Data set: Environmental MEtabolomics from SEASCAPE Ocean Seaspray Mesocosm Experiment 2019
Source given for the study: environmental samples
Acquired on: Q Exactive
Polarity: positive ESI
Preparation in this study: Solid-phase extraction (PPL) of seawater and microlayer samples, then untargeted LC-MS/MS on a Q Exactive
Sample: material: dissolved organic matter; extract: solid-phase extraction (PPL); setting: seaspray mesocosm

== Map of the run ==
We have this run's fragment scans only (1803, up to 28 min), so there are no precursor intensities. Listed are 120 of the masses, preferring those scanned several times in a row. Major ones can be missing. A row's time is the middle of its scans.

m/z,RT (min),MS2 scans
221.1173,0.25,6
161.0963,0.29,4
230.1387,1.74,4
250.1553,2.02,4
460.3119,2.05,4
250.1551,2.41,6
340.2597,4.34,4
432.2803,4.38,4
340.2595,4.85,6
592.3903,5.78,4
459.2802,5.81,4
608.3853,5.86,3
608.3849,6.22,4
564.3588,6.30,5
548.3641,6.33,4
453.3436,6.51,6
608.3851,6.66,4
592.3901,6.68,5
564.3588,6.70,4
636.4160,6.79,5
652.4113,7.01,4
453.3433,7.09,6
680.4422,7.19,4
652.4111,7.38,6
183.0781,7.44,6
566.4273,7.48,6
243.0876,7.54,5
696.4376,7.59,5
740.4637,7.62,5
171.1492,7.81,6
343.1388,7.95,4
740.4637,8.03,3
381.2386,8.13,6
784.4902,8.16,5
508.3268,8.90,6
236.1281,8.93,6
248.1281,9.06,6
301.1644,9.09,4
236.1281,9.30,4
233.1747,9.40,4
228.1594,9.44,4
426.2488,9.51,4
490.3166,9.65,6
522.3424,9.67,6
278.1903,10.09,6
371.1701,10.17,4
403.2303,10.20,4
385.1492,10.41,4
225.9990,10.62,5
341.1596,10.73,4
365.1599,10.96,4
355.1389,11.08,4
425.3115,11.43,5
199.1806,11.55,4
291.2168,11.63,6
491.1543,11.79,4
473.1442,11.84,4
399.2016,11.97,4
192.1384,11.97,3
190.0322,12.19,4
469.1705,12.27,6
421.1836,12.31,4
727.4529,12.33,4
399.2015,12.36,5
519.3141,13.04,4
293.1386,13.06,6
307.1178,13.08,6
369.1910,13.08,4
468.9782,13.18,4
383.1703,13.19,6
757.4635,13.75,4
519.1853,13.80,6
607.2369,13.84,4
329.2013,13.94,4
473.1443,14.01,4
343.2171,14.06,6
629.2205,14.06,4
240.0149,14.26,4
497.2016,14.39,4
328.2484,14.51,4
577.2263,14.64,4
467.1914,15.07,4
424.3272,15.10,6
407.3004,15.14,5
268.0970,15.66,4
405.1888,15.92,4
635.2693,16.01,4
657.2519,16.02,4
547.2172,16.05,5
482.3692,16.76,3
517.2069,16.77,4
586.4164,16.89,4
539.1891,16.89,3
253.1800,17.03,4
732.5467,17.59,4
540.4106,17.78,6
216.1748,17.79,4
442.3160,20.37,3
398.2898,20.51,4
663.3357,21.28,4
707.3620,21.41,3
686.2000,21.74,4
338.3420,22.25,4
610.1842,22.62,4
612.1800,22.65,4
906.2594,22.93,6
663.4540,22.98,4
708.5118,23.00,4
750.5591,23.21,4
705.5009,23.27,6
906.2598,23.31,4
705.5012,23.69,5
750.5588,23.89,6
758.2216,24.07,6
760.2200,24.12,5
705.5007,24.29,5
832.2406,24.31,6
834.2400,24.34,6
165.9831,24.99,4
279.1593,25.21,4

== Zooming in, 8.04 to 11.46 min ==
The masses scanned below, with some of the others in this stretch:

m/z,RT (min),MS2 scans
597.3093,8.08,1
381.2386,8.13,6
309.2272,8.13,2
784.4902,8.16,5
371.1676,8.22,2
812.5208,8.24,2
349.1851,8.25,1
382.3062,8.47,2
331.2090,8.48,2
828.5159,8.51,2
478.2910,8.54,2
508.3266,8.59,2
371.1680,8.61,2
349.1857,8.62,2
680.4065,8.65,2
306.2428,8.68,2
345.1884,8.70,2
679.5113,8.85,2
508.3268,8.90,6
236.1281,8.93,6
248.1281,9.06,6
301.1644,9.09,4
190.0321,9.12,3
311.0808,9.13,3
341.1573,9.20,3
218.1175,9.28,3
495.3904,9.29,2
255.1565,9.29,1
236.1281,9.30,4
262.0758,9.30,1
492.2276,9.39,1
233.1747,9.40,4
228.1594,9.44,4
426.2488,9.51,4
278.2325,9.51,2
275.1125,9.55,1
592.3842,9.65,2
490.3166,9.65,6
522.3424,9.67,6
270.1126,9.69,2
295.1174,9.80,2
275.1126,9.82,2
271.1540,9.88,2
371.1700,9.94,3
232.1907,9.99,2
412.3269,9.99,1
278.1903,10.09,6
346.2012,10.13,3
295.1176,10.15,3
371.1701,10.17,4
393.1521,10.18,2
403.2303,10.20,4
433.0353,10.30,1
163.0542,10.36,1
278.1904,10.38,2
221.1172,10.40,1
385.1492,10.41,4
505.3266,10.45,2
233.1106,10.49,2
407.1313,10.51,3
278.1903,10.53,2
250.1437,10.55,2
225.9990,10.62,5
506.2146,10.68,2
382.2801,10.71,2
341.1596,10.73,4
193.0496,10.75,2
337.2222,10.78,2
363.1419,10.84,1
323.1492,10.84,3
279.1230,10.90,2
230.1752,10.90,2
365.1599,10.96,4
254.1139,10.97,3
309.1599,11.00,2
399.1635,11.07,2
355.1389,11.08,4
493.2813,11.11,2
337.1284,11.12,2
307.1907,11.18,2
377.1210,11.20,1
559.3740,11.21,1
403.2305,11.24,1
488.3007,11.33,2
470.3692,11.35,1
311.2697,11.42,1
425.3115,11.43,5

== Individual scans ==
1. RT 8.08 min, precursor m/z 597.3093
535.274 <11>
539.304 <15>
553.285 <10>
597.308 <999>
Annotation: The ion is C25H50NaO14+. This ion alone may not settle the call.

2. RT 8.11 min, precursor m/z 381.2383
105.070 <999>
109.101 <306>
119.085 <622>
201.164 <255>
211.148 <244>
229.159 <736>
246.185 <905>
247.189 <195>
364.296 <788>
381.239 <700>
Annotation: By mass alone: 119.085 C9H11+, 109.101 C8H13+, 105.070 C8H9+.

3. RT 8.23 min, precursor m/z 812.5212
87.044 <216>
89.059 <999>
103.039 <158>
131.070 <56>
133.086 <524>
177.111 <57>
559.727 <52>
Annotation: Ion C36H78NO18+, likely [M+NH4]+ of C36H74O18; structure open. This scan alone may not settle the call.
Peaks: 87.044: C4H7O2+; 89.059: C4H9O2+; 103.039: C4H7O3+; 131.070: C6H11O3+; 133.086: C6H13O3+; 177.111: C8H17O4+
Structure candidates for C36H74O18 [M+NH4]+, most likely first: CCC(COCCOCCOCCOCCOCCO)(COCCOCCOCCOCCOCCO)COCCOCCOCCOCCOCCO, p=0.29; CCC(COCCOCCOCCOCCO)(COCCOCCOCCOCCO)COCCOCCOCCOCCOCCOCCOCCO (in silico), p=0.04; CCC(CO)(COCCOCCOCCOCCOCCOCCOCCO)COCCOCCOCCOCCOCCOCCOCCOCCO (in silico), p=0.03; not listed, p=0.64

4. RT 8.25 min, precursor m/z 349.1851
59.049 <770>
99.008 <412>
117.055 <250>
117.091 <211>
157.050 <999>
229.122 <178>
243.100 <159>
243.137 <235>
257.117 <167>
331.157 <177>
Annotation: Ion C16H29O8+, likely [M+H]+ of C16H28O8; structure open.
Peaks: 59.049: C3H7O+; 99.008: C4H3O3+; 117.055: C5H9O3+; 117.091: C6H13O2+; 157.050: C7H9O4+; 229.122: C15H17O2+

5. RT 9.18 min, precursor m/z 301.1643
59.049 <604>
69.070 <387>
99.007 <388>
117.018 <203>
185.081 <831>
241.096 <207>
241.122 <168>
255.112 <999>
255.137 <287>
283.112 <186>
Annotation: By mass alone: 117.018 C4H5O4+, 99.007 C4H3O3+, 69.070 C5H9+, 59.049 C3H7O+.

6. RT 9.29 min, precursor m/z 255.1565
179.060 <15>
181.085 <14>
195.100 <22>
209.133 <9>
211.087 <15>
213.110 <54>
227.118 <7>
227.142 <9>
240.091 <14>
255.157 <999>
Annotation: Ion formula probably C12H24NaO4+.

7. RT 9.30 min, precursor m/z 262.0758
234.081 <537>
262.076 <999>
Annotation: Ion formula probably C11H12N5OS+.
Peaks: 234.081: C10H12N5S+ loss of CO; 262.076: C11H12N5OS+ precursor

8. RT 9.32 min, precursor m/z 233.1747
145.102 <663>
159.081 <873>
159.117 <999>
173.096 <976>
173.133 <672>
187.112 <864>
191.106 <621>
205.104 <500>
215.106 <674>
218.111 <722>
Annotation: Unassigned.

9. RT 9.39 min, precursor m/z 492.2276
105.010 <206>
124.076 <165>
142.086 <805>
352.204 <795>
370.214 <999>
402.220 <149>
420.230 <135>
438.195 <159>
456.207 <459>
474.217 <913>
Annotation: Precursor loses H2O to 474.217, 2 H2O to 456.207, 3 H2O to 438.195. By mass alone: 142.086 C7H12NO2+, 124.076 C7H10NO+.

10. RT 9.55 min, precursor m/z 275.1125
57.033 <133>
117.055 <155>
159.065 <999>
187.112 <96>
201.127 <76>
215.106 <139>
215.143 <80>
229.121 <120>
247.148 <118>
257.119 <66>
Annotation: Ion formula probably C12H19O7+.
Peaks: 57.033: C3H5O+; 117.055: C5H9O3+; 159.065: C7H11O4+
Structure candidates for C12H18O7 [M+H]+, most likely first: 2,3-diacetyloxypropyl 4-oxopentanoate, CC(=O)CCC(=O)OCC(COC(C)=O)OC(C)=O, p=0.09; CC(=O)CCC(=O)OC(COC(C)=O)COC(C)=O (in silico), p=0.08; not listed, p=0.83

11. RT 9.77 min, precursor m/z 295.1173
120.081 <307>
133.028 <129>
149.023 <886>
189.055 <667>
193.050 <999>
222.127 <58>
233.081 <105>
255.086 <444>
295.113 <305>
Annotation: Tentative formulas, best first: C15H19O6+ 0.81. If right, neutral C15H18O6, [M+H]+. If C15H19O6+: assigned ions: 255.086 C12H15O6+, 233.081 C13H13O4+, 193.050 C10H9O4+, 189.055 C11H9O3+, 149.023 C8H5O3+, 133.028 C8H5O2+.

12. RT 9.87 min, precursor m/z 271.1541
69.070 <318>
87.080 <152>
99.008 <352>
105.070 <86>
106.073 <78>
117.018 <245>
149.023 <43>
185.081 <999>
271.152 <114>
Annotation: Ion formula probably C14H23O5+.
Peaks: 69.070: C5H9+; 87.080: C5H11O+; 99.008: C4H3O3+; 105.070: C8H9+; 117.018: C4H5O4+; 149.023: C8H5O3+; 185.081: C9H13O4+ loss of C5H10O; 271.152: C14H23O5+ precursor

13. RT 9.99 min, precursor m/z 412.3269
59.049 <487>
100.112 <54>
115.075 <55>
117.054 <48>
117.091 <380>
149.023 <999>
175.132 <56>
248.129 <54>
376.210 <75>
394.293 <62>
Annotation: Ion C20H46NO7+, likely [M+NH4]+ of C20H42O7; structure open.

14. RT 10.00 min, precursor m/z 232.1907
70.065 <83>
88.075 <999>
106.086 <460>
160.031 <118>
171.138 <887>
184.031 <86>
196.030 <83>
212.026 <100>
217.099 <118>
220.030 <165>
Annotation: [M+H]+ of C12H25NO3, probably N,N-bis(2-hydroxyethyl)octanamide, CCCCCCCC(=O)N(CCO)CCO. This scan alone may not settle the call.
Peaks: 70.065: C4H8N+; 88.075: C4H10NO+; 106.086: C4H12NO2+; 171.138: C10H19O2+ loss of C2H7NO
Structure candidates for C12H25NO3 [M+H]+, most likely first: N,N-bis(2-hydroxyethyl)octanamide, CCCCCCCC(=O)N(CCO)CCO, p=0.73; not listed, p=0.27

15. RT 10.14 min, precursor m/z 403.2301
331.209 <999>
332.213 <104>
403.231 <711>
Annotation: Ion C18H36NaO8+, likely [M+Na]+ of C18H36O8; structure open.
Peaks: 331.209: C15H32NaO6+ loss of C3H4O2; 403.231: C18H36NaO8+ precursor

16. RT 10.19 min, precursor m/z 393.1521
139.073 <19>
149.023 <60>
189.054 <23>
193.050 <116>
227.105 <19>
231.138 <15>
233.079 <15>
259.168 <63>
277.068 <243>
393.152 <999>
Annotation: Ion C18H26NaO8+, likely [M+Na]+ of C18H26O8; structure open. This scan alone may not settle the call.
Peaks: 139.073: C6H12NaO2+; 149.023: C8H5O3+; 189.054: C11H9O3+; 193.050: C10H9O4+; 227.105: C15H15O2+; 231.138: C15H19O2+; 277.068: C12H14NaO6+; 393.152: C18H26NaO8+ precursor

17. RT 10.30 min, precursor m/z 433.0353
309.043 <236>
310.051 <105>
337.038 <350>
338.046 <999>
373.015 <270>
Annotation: Ion C20H15Cl2N2O5+, likely [M+H]+ of C20H14Cl2N2O5; structure open.
Peaks: 310.051: C17H11ClN2O2+•; 338.046: C18H11ClN2O3+•; 373.015: C18H11Cl2N2O3+ loss of C2H4O2

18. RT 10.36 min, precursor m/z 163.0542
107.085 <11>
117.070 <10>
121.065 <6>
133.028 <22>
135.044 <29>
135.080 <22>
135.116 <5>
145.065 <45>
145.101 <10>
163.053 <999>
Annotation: No confident match or formula.

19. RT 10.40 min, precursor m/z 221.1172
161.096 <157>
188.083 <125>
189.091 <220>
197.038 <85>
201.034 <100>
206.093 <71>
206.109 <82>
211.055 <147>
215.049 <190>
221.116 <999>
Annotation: Ion formula probably C13H17O3+.

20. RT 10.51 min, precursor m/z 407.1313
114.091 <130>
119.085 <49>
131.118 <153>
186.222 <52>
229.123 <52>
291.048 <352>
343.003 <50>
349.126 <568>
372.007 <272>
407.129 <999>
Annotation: Ion formula probably C18H24NaO9+. This scan alone may not settle the call.
Peaks: 119.085: C9H11+; 229.123: C15H17O2+; 291.048: C12H12NaO7+; 349.126: C16H22NaO7+ loss of C2H2O2; 407.129: C18H24NaO9+ precursor

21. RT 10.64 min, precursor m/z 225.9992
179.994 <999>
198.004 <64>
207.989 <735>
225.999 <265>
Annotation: [M+H]+ of C9H7NO2S2, probably 2-(1,3-benzothiazol-2-ylsulfanyl)acetic acid, O=C(O)CSc1nc2ccccc2s1.
Peaks: 179.994: C8H6NS2+ loss of CH2O2; 198.004: C8H8NOS2+ loss of CO; 207.989: C9H6NOS2+ loss of H2O; 225.999: C9H8NO2S2+ precursor
Structure candidates for C9H7NO2S2 [M+H]+, most likely first: 2-(1,3-benzothiazol-2-ylsulfanyl)acetic acid, O=C(O)CSc1nc2ccccc2s1, p=0.79; not listed, p=0.21

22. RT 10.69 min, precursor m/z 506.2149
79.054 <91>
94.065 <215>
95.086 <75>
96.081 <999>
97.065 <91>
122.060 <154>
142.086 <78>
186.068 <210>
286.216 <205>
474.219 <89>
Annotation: Tentative formulas, best first: C22H37NO10P+ 0.62; C27H33NNaO7+ 0.36. If C22H37NO10P+: fragments: 286.216 C19H28NO+, 142.086 C7H12NO2+, 122.060 C7H8NO+, 97.065 C6H9O+, 96.081 C6H10N+, 95.086 C7H11+, 94.065 C6H8N+, 79.054 C6H7+.

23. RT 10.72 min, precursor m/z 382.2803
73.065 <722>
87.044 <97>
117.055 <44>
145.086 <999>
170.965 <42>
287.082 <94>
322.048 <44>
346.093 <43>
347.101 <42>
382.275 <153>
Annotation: Ion C18H40NO7+, likely [M+NH4]+ of C18H36O7; structure open.
Peaks: 73.065: C4H9O+; 87.044: C4H7O2+; 117.055: C5H9O3+; 145.086: C7H13O3+

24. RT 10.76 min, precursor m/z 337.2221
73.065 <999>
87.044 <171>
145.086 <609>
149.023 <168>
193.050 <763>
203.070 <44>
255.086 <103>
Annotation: The ion is C16H33O7+. This scan alone may not settle the call.
Peaks: 73.065: C4H9O+; 87.044: C4H7O2+; 145.086: C7H13O3+

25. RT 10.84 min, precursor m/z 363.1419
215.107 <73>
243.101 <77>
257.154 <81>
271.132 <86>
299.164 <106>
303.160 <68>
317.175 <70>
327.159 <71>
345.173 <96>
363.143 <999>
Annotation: Ion formula probably C17H24NaO7+. This scan alone may not settle the call.
Peaks: 215.107: C14H15O2+; 243.101: C15H15O3+; 271.132: C17H19O3+; 363.143: C17H24NaO7+ precursor

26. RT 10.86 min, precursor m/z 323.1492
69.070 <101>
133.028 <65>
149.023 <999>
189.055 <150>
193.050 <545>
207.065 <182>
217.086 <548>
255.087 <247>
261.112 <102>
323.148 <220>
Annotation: Ion C17H23O6+, likely [M+H]+ of C17H22O6; structure open.
Peaks: 69.070: C5H9+; 133.028: C8H5O2+; 149.023: C8H5O3+; 189.055: C11H9O3+; 193.050: C10H9O4+; 207.065: C11H11O4+; 217.086: C13H13O3+; 255.087: C12H15O6+ loss of C5H8; 261.112: C15H17O4+ loss of C2H6O2; 323.148: C17H23O6+ precursor

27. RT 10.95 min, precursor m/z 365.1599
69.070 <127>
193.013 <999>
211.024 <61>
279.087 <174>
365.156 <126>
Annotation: Ion formula probably C19H25O7+.
Peaks: 69.070: C5H9+; 193.013: C9H5O5+; 211.024: C9H7O6+; 279.087: C14H15O6+ loss of C5H10O; 365.156: C19H25O7+ precursor

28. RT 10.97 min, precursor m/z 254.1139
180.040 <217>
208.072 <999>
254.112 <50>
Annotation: Ion C11H16N3O4+, likely [M+H]+ of C11H15N3O4; structure open.
Peaks: 180.040: C7H6N3O3+ loss of C4H10O; 208.072: C9H10N3O3+ loss of C2H6O; 254.112: C11H16N3O4+ precursor
Structure candidates for C11H15N3O4 [M+H]+, most likely first: diethyl 2-[(1H-pyrazol-5-ylamino)methylidene]propanedioate, CCOC(=O)C(=CNc1ccn[nH]1)C(=O)OCC, p=0.06; diethyl 2,6-diaminopyridine-3,5-dicarboxylate, CCOC(=O)c1cc(C(=O)OCC)c(N)nc1N, p=0.05; not listed, p=0.89

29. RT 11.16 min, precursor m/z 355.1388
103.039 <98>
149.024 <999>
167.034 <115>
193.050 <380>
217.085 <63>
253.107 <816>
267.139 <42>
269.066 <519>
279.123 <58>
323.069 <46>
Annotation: Ion C17H23O8+, likely [M+H]+ of C17H22O8; structure open.
Peaks: 103.039: C4H7O3+; 149.024: C8H5O3+; 167.034: C8H7O4+; 193.050: C10H9O4+; 217.085: C13H13O3+; 253.107: C13H17O5+; 269.066: C12H13O7+ loss of C5H10O; 279.123: C15H19O5+ loss of C2H4O3

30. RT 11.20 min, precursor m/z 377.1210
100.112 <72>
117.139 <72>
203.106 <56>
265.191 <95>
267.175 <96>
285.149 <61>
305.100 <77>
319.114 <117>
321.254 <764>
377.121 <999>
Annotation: The ion is C17H22NaO8+. This scan alone may not settle the call.

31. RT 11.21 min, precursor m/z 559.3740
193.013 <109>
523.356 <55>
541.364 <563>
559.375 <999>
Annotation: Ion formula probably C32H51N2O6+.
Peaks: 193.013: C9H5O5+; 541.364: C32H49N2O5+ loss of H2O; 559.375: C32H51N2O6+ precursor

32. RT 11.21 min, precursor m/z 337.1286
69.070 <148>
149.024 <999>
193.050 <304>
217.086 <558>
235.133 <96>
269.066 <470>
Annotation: Comes out with scan 29, and together they fit one molecule, C17H22O8, as [M+H]+ there and [M+H-H2O]+ here. So this ion is probably C17H21O7+.
Peaks: 69.070: C5H9+; 149.024: C8H5O3+; 193.050: C10H9O4+; 217.086: C13H13O3+; 235.133: C14H19O3+; 269.066: C12H13O7+ loss of C5H8

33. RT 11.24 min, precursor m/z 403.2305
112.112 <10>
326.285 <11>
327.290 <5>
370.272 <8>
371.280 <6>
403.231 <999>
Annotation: Ion formula probably C24H35O3S+. This scan alone may not settle the call.

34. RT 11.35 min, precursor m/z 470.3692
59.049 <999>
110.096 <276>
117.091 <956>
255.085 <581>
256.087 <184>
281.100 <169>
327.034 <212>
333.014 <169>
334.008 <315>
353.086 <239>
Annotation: The ion is C23H52NO8+. This scan alone may not settle the call.

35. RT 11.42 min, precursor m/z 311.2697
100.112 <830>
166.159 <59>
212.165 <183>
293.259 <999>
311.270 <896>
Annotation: Tentatively 1,8-diazacycloicosane-9,20-dione, O=C1CCCCCCCCCCC(=O)NCCCCCCN1 (C18H34N2O2, [M+H]+).
Peaks: 100.112: C6H14N+; 166.159: C11H20N+; 212.165: C12H22NO2+ loss of C6H13N; 293.259: C18H33N2O+ loss of H2O; 311.270: C18H35N2O2+ precursor
Structure candidates for C18H34N2O2 [M+H]+, most likely first: 1,8-diazacycloicosane-9,20-dione, O=C1CCCCCCCCCCC(=O)NCCCCCCN1, p=0.52; not listed, p=0.48

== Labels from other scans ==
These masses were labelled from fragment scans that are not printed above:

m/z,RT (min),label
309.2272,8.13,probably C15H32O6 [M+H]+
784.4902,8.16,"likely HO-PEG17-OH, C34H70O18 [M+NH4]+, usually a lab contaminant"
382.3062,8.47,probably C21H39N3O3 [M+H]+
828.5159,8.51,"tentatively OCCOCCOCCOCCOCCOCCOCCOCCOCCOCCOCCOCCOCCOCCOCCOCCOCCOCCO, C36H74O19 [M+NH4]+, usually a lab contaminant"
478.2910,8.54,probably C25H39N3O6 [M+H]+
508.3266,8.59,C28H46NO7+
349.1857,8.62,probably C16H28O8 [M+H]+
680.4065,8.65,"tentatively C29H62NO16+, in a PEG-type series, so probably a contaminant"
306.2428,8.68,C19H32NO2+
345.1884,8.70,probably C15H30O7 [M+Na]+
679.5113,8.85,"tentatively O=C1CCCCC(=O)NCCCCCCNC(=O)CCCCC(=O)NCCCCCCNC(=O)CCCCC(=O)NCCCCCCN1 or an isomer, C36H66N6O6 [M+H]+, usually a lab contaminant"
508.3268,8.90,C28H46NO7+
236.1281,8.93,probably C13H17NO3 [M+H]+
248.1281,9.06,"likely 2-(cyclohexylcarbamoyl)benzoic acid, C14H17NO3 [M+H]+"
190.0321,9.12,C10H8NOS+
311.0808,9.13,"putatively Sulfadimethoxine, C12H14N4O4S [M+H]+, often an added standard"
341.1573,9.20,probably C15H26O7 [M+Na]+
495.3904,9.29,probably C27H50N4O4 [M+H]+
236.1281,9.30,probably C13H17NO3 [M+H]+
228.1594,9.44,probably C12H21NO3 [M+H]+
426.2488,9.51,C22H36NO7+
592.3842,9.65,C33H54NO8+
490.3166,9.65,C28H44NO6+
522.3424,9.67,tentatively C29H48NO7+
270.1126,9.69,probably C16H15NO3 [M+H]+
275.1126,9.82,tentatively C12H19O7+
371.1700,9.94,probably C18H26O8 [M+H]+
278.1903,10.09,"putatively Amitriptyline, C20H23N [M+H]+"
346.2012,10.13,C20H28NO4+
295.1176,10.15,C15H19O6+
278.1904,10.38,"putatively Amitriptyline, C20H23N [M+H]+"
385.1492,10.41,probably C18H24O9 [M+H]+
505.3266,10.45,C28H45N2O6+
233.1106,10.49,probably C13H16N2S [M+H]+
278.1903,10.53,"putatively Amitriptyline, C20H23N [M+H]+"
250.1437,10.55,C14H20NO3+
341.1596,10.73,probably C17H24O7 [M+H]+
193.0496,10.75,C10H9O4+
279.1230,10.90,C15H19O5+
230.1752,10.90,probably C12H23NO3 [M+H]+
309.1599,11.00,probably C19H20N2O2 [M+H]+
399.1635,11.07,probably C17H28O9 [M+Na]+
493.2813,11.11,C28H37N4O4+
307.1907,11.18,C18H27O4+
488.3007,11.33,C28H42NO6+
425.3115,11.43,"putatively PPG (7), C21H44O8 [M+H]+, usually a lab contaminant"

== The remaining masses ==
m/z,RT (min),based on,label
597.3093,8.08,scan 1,probably C25H50NaO14+
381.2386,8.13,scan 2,unknown
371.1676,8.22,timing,probably [M+Na]+ of the molecule that gives 349.1851 (C16H28O8)
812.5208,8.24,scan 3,"probably C36H74O18 [M+NH4]+, in a PEG-type series, so probably a contaminant"
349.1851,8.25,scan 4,probably C16H28O8 [M+H]+
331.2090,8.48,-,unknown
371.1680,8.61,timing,probably [M+Na]+ of the molecule that gives 349.1857 (C16H28O8)
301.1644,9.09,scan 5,unknown
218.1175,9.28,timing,probably [M+H-H2O]+ of the molecule that gives 236.1281 (C13H17NO3)
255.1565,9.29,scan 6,tentatively C12H24NaO4+
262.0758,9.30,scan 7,tentatively C11H12N5OS+
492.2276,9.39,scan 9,unknown
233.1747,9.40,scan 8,unknown
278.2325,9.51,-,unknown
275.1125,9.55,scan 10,tentatively C12H19O7+
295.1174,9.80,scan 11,unknown
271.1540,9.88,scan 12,tentatively C14H23O5+
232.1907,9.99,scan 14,"likely N,N-bis(2-hydroxyethyl)octanamide, C12H25NO3 [M+H]+, usually a lab contaminant"
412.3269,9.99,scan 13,probably C20H42O7 [M+NH4]+
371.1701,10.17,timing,probably [M+H]+ of the molecule that gives 393.1521 (C18H26O8)
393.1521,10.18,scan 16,probably C18H26O8 [M+Na]+
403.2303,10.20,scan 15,probably C18H36O8 [M+Na]+
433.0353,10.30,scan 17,probably C20H14Cl2N2O5 [M+H]+
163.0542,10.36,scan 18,unknown
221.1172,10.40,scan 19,tentatively C13H17O3+
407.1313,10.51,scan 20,tentatively C18H24NaO9+
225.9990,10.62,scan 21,"likely 2-(1,3-benzothiazol-2-ylsulfanyl)acetic acid, C9H7NO2S2 [M+H]+, usually a lab contaminant"
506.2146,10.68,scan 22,unknown
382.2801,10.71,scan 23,probably C18H36O7 [M+NH4]+
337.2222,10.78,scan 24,probably C16H33O7+
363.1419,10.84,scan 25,tentatively C17H24NaO7+
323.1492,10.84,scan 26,probably C17H22O6 [M+H]+
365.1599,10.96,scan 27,tentatively C19H25O7+
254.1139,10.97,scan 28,probably C11H15N3O4 [M+H]+
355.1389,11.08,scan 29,probably C17H22O8 [M+H]+
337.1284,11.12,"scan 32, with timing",probably [M+H-H2O]+ of the molecule that gives 355.1389 (C17H22O8)
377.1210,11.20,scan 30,probably C17H22NaO8+
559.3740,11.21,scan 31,tentatively C32H51N2O6+
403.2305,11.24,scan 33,tentatively C24H35O3S+
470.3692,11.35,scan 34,probably C23H52NO8+
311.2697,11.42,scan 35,"tentatively 1,8-diazacycloicosane-9,20-dione, C18H34N2O2 [M+H]+, usually a lab contaminant"

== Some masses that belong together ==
- At 8.25 min, 2 masses probably come from one molecule, C16H28O8: 349.1851 [M+H]+ and 371.1676 [M+Na]+.
- At 8.62 min, 2 masses probably come from one molecule, C16H28O8: 349.1857 [M+H]+ and 371.1680 [M+Na]+.
- At 9.30 min, 2 masses probably come from one molecule, C13H17NO3: 236.1281 [M+H]+ and 218.1175 [M+H-H2O]+.
- At 10.18 min, 2 masses probably come from one molecule, C18H26O8: 393.1521 [M+Na]+ and 371.1701 [M+H]+.
- At 11.08 min, 2 masses probably come from one molecule, C17H22O8: 355.1389 [M+H]+ and 337.1284 [M+H-H2O]+.